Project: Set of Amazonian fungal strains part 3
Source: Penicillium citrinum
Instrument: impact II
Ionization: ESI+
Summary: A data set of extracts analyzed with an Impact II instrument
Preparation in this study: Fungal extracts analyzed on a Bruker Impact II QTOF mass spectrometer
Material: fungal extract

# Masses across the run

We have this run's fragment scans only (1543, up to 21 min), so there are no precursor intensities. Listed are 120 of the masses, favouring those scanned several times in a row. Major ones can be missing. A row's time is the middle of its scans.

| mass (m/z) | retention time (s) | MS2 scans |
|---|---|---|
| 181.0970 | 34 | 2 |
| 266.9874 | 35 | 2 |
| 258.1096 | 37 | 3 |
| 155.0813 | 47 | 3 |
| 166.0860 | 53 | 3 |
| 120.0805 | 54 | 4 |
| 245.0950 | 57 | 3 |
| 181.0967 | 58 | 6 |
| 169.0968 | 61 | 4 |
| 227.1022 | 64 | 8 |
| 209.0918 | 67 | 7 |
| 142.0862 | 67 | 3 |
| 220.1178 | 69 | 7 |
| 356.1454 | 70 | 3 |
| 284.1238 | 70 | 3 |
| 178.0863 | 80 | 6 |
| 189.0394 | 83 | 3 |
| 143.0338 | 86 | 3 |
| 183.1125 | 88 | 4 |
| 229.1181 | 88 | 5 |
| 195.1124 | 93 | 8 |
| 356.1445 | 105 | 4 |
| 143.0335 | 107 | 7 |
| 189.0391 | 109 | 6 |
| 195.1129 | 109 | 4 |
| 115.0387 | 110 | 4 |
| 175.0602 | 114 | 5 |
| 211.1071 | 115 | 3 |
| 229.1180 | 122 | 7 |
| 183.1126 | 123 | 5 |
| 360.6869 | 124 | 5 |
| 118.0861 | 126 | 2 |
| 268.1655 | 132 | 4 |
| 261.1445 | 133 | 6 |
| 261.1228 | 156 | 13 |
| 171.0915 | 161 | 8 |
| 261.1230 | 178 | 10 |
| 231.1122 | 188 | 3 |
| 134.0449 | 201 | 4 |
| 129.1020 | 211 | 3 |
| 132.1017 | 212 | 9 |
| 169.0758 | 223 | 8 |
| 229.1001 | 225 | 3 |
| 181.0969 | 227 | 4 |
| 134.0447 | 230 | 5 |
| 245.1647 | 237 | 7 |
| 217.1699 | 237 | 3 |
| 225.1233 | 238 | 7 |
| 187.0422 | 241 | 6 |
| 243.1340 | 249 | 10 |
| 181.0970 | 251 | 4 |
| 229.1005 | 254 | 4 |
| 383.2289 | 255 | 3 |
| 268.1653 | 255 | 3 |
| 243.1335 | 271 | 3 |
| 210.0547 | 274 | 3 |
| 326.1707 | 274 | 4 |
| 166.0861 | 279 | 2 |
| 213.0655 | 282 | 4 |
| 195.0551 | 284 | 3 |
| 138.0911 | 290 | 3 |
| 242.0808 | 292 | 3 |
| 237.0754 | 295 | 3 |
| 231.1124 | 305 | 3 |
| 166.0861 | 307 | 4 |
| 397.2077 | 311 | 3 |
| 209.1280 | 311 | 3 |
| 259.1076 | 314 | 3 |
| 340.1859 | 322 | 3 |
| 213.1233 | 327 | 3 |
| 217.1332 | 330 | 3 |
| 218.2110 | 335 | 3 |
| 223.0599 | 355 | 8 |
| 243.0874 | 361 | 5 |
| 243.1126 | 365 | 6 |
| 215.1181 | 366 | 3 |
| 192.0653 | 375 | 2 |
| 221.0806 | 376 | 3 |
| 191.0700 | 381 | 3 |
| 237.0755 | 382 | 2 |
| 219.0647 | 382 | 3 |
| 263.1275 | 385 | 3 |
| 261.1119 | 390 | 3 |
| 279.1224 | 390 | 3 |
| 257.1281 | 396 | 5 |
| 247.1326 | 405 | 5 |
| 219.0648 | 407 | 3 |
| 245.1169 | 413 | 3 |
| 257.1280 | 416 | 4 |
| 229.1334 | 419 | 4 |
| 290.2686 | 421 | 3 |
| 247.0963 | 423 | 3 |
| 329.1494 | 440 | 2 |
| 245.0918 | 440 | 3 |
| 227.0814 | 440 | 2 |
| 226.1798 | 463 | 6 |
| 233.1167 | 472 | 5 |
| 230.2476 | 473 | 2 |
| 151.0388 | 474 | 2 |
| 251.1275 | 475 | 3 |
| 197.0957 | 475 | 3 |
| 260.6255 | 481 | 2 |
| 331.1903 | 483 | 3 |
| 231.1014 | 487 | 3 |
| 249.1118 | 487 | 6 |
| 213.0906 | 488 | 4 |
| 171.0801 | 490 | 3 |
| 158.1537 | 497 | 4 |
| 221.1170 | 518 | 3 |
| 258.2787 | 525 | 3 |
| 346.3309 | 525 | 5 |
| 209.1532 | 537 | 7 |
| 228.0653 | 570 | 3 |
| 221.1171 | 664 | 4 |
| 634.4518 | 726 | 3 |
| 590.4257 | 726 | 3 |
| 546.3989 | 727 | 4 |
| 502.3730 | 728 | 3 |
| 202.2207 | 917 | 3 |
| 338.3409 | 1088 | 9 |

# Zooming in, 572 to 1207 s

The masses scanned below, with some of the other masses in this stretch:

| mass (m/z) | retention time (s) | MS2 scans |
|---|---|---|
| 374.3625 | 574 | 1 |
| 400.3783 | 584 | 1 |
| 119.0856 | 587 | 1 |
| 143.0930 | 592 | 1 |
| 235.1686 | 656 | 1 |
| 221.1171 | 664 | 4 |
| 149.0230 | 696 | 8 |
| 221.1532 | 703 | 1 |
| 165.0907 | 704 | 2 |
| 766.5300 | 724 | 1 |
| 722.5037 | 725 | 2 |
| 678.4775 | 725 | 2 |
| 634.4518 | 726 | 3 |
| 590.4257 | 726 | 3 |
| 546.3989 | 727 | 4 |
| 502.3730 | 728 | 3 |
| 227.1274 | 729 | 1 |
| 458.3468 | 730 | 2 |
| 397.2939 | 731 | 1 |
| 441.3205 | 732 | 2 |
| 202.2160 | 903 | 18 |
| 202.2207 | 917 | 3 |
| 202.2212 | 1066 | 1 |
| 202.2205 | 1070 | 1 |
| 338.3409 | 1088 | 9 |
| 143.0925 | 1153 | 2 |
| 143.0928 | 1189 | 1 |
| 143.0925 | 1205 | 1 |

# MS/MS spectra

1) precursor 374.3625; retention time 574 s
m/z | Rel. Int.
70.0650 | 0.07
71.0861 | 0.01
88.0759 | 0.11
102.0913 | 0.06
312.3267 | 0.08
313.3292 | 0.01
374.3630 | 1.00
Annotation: Tentatively 2-[hexadecyl-[2-(2-hydroxyethoxy)ethyl]amino]ethanol, CCCCCCCCCCCCCCCCN(CCO)CCOCCO or a related isomer (C22H47NO3, [M+H]+). Confidence 0.61.
Annotated peaks:
70.0650 = C4H8N+
71.0861 = C5H11+
88.0759 = C4H10NO+
102.0913 = C5H12NO+
312.3267 = C20H42NO+ (C2H6O2 lost)
374.3630 = precursor

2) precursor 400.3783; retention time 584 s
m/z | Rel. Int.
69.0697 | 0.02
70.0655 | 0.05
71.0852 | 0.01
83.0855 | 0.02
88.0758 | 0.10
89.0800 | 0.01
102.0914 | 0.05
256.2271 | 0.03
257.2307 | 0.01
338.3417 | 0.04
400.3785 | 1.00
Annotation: C24H50NO3+; most likely C24H49NO3 as [M+H]+. No structure assigned. Confidence 0.71. Class: Organonitrogen compounds.
Structure candidates, most likely first:
0.34 CCCCCCCCC=CCCCCCCCCN(CCO)CCOCCO as [M+H]+
0.04 tris(2-hydroxyethyl)-[(Z)-octadec-9-enyl]azanium, CCCCCCCCC=CCCCCCCCC[N+](CCO)(CCO)CCO as [M]+
0.62 other
Annotated peaks:
69.0697 = C5H9+
70.0655 = C4H8N+
71.0852 = C5H11+
83.0855 = C6H11+
88.0758 = C4H10NO+
102.0914 = C5H12NO+
256.2271 = C15H30NO2+ (C9H20O lost)
338.3417 = C22H44NO+ (C2H6O2 lost)
400.3785 = precursor

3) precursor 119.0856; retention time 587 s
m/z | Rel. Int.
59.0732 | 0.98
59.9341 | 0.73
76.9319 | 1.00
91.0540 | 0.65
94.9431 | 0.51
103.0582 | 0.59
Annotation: Ion formula C9H11+; adduct and structure open. A better scan would help confirm this.

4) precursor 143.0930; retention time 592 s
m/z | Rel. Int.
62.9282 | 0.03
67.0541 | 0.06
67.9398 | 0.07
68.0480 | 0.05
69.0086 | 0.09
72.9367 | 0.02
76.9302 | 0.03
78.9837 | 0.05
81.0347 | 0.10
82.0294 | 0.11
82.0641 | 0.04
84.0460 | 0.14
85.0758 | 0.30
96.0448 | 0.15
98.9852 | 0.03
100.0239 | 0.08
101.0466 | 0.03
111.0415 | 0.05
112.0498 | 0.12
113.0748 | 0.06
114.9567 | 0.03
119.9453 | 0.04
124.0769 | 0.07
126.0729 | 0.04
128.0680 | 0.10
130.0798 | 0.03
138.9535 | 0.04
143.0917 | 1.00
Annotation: Neutral losses: C3H6 to 101.0466. Small ions: 112.0498 C4H6N3O+, 96.0448 C5H6NO+, 85.0758 C4H9N2+, 82.0294 C4H4NO+, 69.0086 C2HN2O+, 67.0541 C5H7+.

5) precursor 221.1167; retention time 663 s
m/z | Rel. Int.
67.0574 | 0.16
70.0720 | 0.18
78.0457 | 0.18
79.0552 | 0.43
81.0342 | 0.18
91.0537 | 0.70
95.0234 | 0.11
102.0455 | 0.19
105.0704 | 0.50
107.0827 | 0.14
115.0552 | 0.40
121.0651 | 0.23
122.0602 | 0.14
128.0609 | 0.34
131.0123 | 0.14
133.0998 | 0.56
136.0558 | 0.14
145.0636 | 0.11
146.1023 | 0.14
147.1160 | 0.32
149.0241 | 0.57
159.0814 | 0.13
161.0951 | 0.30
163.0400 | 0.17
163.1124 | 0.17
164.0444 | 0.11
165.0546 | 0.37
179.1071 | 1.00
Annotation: C13H17O3+; most likely C13H16O3 as [M+H]+. No structure assigned. Confidence 0.84.
Annotated peaks:
78.0457 = C6H6+•
79.0552 = C6H7+ (C7H10O3 lost)
81.0342 = C5H5O+ (C8H12O2 lost)
91.0537 = C7H7+ (C6H10O3 lost)
102.0455 = C8H6+•
105.0704 = C8H9+ (C5H8O3 lost)
115.0552 = C9H7+ (C4H10O3 lost)
121.0651 = C8H9O+ (C5H8O2 lost)
147.1160 = C11H15+ (C2H2O3 lost)
149.0241 = C8H5O3+ (C5H12 lost)
159.0814 = C11H11O+ (C2H6O2 lost)
161.0951 = C11H13O+ (C2H4O2 lost)
163.0400 = C9H7O3+ (C4H10 lost)
163.1124 = C11H15O+ (C2H2O2 lost)
165.0546 = C9H9O3+ (C4H8 lost)
179.1071 = C11H15O2+ (C2H2O lost)

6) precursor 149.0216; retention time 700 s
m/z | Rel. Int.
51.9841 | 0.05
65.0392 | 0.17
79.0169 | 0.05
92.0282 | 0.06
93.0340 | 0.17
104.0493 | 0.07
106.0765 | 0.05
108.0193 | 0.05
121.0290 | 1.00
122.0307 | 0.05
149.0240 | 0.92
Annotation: Small ions: 93.0340 C6H5O+, 65.0392 C5H5+.

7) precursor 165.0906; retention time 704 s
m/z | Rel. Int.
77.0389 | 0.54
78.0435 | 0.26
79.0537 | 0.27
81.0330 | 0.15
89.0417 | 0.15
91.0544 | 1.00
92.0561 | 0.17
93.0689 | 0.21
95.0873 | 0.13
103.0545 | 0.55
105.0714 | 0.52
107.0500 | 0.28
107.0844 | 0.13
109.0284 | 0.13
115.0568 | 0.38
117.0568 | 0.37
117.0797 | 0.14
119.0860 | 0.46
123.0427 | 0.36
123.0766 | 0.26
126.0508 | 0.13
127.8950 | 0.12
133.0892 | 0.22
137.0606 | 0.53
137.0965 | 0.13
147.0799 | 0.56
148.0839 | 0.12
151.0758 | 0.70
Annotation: Ion formula C10H13O2+; adduct and structure open. Confidence 1.00.
Annotated peaks:
77.0389 = C6H5+ (C4H8O2 lost)
79.0537 = C6H7+ (C4H6O2 lost)
81.0330 = C5H5O+ (C5H8O lost)
91.0544 = C7H7+ (C3H6O2 lost)
93.0689 = C7H9+ (C3H4O2 lost)
103.0545 = C8H7+ (C2H6O2 lost)
107.0500 = C7H7O+ (C3H6O lost)
109.0284 = C6H5O2+ (C4H8 lost)
119.0860 = C9H11+ (CH2O2 lost)
137.0606 = C8H9O2+ (C2H4 lost)
137.0965 = C9H13O+ (CO lost)
147.0799 = C10H11O+ (H2O lost)
151.0758 = C9H11O2+ (CH2 lost)

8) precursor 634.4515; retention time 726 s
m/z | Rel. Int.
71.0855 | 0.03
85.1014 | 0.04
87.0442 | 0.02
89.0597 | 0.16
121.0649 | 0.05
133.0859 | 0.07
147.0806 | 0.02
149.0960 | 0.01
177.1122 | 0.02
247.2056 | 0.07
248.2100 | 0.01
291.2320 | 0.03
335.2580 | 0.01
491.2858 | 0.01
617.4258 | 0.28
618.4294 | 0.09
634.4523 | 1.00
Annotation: [M+NH4]+ of C33H60O10; best candidate, uncertain: Nonoxynol-9, CCCCCCCCCc1ccc(OCCOCCOCCOCCOCCOCCOCCOCCOCCO)cc1. Confidence 0.56. Class: Phenol ethers.
Structure candidates for C33H60O10 [M+NH4]+, most likely first:
0.56 Nonoxynol-9, CCCCCCCCCc1ccc(OCCOCCOCCOCCOCCOCCOCCOCCOCCO)cc1
0.04 CCC(C)CC(C)(CC)c1ccc(OCCOCCOCCOCCOCCOCCOCCOCCOCCO)cc1
0.40 other
Annotated peaks:
71.0855 = C5H11+
85.1014 = C6H13+
87.0442 = C4H7O2+
89.0597 = C4H9O2+
121.0649 = C8H9O+
133.0859 = C6H13O3+
147.0806 = C10H11O+
149.0960 = C10H13O+
177.1122 = C8H17O4+
247.2056 = C17H27O+
291.2320 = C19H31O2+
335.2580 = C21H35O3+
491.2858 = C24H43O10+ (C9H21N lost)
617.4258 = C33H61O10+ (NH3 lost)
634.4523 = precursor

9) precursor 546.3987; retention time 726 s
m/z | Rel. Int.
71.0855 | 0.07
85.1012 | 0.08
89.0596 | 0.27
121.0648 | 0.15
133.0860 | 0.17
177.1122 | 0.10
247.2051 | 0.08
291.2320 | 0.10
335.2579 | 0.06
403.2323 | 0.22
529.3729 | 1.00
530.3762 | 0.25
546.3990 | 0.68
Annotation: C29H56NO8+; most likely C29H52O8 as [M+NH4]+. No structure assigned. Confidence 0.87.
Structure candidates for C29H52O8 [M+NH4]+, most likely first:
0.21 CCCCCCC(C)(C)c1ccc(OCCOCCOCCOCCOCCOCCOCCO)cc1
0.12 CCCCCCCCCc1ccc(OCCOCCOCCOCCOCCOCCOCCO)cc1
0.67 other
Annotated peaks:
71.0855 = C5H11+
85.1012 = C6H13+
121.0648 = C8H9O+
247.2051 = C17H27O+
291.2320 = C19H31O2+
403.2323 = C20H35O8+ (C9H21N lost)
529.3729 = C29H53O8+ (NH3 lost)
546.3990 = precursor

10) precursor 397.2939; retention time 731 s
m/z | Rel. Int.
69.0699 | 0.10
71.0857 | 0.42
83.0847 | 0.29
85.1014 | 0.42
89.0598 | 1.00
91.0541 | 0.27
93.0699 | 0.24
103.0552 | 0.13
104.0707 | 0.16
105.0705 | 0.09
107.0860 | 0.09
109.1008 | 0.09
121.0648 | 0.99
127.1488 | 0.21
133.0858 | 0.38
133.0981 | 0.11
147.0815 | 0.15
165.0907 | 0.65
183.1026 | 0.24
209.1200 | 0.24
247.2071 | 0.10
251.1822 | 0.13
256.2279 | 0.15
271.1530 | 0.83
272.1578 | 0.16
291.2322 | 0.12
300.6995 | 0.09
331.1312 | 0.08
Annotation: C23H41O5+; most likely C23H40O5 as [M+H]+. No structure assigned. Confidence 0.94.
Structure candidates for C23H40O5 [M+H]+, most likely first:
0.29 nonoxynol 4, CCCCCCCCCc1ccc(OCCOCCOCCOCCO)cc1
0.12 CCCCCCC(C)(C)c1ccc(OCCOCCOCCOCCO)cc1
0.59 other
Annotated peaks:
69.0699 = C5H9+
71.0857 = C5H11+
83.0847 = C6H11+
85.1014 = C6H13+
91.0541 = C7H7+
93.0699 = C7H9+
103.0552 = C8H7+
105.0705 = C8H9+
107.0860 = C8H11+
109.1008 = C8H13+
121.0648 = C8H9O+
127.1488 = C9H19+
147.0815 = C10H11O+
165.0907 = C10H13O2+
183.1026 = C10H15O3+
247.2071 = C17H27O+ (C6H14O4 lost)
271.1530 = C14H23O5+ (C9H18 lost)
291.2322 = C19H31O2+ (C4H10O3 lost)

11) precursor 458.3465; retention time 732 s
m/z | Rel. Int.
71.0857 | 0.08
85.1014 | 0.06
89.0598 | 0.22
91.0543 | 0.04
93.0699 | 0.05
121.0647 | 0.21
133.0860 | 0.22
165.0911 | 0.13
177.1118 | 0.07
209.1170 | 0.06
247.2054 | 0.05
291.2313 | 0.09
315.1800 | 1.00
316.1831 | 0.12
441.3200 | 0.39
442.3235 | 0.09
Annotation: C25H48NO6+; most likely C25H44O6 as [M+NH4]+. No structure assigned. Confidence 0.96. Class: Benzene and substituted derivatives.
Structure candidates for C25H44O6 [M+NH4]+, most likely first:
0.50 CCCCCCC(C)(C)c1ccc(OCCOCCOCCOCCOCCO)cc1
0.06 CCCCCCCCCc1ccc(OCCOCCOCCOCCOCCO)cc1
0.04 CCC(C)CCC(CC)c1ccc(OCCOCCOCCOCCOCCO)cc1
0.04 CCCCCC(C)(CC)c1ccc(OCCOCCOCCOCCOCCO)cc1
0.36 other
Annotated peaks:
71.0857 = C5H11+
85.1014 = C6H13+
91.0543 = C7H7+
93.0699 = C7H9+
121.0647 = C8H9O+
165.0911 = C10H13O2+
209.1170 = C12H17O3+
247.2054 = C17H27O+
315.1800 = C16H27O6+ (C9H21N lost)
441.3200 = C25H45O6+ (NH3 lost)

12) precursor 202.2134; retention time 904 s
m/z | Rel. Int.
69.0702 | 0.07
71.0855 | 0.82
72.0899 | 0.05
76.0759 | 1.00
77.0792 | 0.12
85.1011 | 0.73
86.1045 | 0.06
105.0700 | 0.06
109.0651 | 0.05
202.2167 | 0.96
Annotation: C12H28NO+; most likely C12H27NO as [M+H]+. No structure assigned. Confidence 0.87.
Annotated peaks:
69.0702 = C5H9+
71.0855 = C5H11+ (C7H17NO lost)
76.0759 = C3H10NO+ (C9H18 lost)
85.1011 = C6H13+ (C6H15NO lost)
202.2167 = precursor

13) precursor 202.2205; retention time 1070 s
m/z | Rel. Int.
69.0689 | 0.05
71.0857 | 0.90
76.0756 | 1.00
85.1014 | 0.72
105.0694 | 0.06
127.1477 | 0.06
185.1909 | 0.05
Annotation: Not annotated.

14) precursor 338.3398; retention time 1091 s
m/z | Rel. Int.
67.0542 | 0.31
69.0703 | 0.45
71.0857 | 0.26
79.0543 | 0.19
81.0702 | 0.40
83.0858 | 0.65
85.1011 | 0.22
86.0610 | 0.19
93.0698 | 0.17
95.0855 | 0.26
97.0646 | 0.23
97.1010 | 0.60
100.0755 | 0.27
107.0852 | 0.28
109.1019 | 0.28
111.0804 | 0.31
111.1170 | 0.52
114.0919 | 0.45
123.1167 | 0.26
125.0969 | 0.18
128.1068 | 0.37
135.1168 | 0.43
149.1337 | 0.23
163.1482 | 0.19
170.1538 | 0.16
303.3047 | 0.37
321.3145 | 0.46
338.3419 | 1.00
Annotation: Lipid FA 22:1 amide (C22H43NO, [M+H]+), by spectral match.
Annotated peaks:
67.0542 = C5H7+
69.0703 = C5H9+
71.0857 = C5H11+
81.0702 = C6H9+
83.0858 = C6H11+
85.1011 = C6H13+
86.0610 = C4H8NO+
93.0698 = C7H9+
95.0855 = C7H11+
97.0646 = C6H9O+
97.1010 = C7H13+
100.0755 = C5H10NO+
107.0852 = C8H11+
109.1019 = C8H13+
111.0804 = C7H11O+
111.1170 = C8H15+
114.0919 = C6H12NO+
123.1167 = C9H15+
125.0969 = C8H13O+
128.1068 = C7H14NO+
135.1168 = C10H15+
163.1482 = C12H19+
170.1538 = C10H20NO+ (C12H24 lost)
303.3047 = C22H39+ (H2O + NH3 lost)
321.3145 = C22H41O+ (NH3 lost)
338.3419 = precursor

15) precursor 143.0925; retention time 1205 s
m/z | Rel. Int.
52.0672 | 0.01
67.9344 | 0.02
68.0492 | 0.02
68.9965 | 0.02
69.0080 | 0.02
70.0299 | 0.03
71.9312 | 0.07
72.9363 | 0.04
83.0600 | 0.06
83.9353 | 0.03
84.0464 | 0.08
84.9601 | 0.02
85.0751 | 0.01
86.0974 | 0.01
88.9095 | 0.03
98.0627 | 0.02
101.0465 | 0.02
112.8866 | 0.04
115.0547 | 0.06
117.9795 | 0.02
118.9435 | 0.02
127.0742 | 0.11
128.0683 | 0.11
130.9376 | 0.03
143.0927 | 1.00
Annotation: Tentative composition C5H11N4O+. A better scan would help confirm this.

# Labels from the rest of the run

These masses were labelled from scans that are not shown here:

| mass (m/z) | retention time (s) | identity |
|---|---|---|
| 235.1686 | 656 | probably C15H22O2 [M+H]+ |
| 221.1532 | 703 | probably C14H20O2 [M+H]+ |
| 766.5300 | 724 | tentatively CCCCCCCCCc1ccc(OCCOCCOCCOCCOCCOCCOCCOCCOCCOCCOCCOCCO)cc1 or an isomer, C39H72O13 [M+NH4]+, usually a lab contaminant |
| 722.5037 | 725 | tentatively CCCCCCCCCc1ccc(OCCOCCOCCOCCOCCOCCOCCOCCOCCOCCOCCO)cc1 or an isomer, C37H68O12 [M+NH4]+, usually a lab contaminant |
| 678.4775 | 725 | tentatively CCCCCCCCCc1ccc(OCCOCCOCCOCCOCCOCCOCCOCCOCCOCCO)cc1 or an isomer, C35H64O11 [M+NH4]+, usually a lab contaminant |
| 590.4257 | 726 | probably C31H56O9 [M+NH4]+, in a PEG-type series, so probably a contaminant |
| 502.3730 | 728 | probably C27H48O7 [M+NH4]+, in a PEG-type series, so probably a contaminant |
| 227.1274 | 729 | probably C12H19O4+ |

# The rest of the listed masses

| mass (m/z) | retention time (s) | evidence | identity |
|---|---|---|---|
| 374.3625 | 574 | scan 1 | tentatively 2-[hexadecyl-[2-(2-hydroxyethoxy)ethyl]amino]ethanol or an isomer, C22H47NO3 [M+H]+, usually a lab contaminant |
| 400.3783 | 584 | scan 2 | probably C24H49NO3 [M+H]+ |
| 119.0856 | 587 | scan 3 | probably C9H11+ |
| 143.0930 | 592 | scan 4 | no label |
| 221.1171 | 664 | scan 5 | probably C13H16O3 [M+H]+ |
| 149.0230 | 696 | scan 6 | no label |
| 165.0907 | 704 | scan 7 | C10H13O2+ |
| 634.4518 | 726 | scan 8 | tentatively Nonoxynol-9, C33H60O10 [M+NH4]+, usually a lab contaminant |
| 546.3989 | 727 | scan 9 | probably C29H52O8 [M+NH4]+, in a PEG-type series, so probably a contaminant |
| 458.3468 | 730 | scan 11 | probably C25H44O6 [M+NH4]+, in a PEG-type series, so probably a contaminant |
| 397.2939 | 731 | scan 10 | probably C23H40O5 [M+H]+ |
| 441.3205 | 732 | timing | probably [M+H]+ of the molecule that gives 458.3468 (C25H44O6), in a PEG-type series, so probably a contaminant |
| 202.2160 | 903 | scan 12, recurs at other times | probably C12H27NO [M+H]+ (perhaps background, or a peak's tail) |
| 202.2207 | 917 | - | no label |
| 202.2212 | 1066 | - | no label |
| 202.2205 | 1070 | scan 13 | no label |
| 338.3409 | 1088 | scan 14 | putatively FA 22:1 amide, C22H43NO [M+H]+, usually a lab contaminant |
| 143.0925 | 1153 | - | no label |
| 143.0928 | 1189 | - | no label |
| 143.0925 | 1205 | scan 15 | tentatively C5H11N4O+ |

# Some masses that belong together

- At 730 s, 2 masses probably come from one molecule, C25H44O6, in a PEG-type series, so probably a contaminant: 458.3468 [M+NH4]+ and 441.3205 [M+H]+.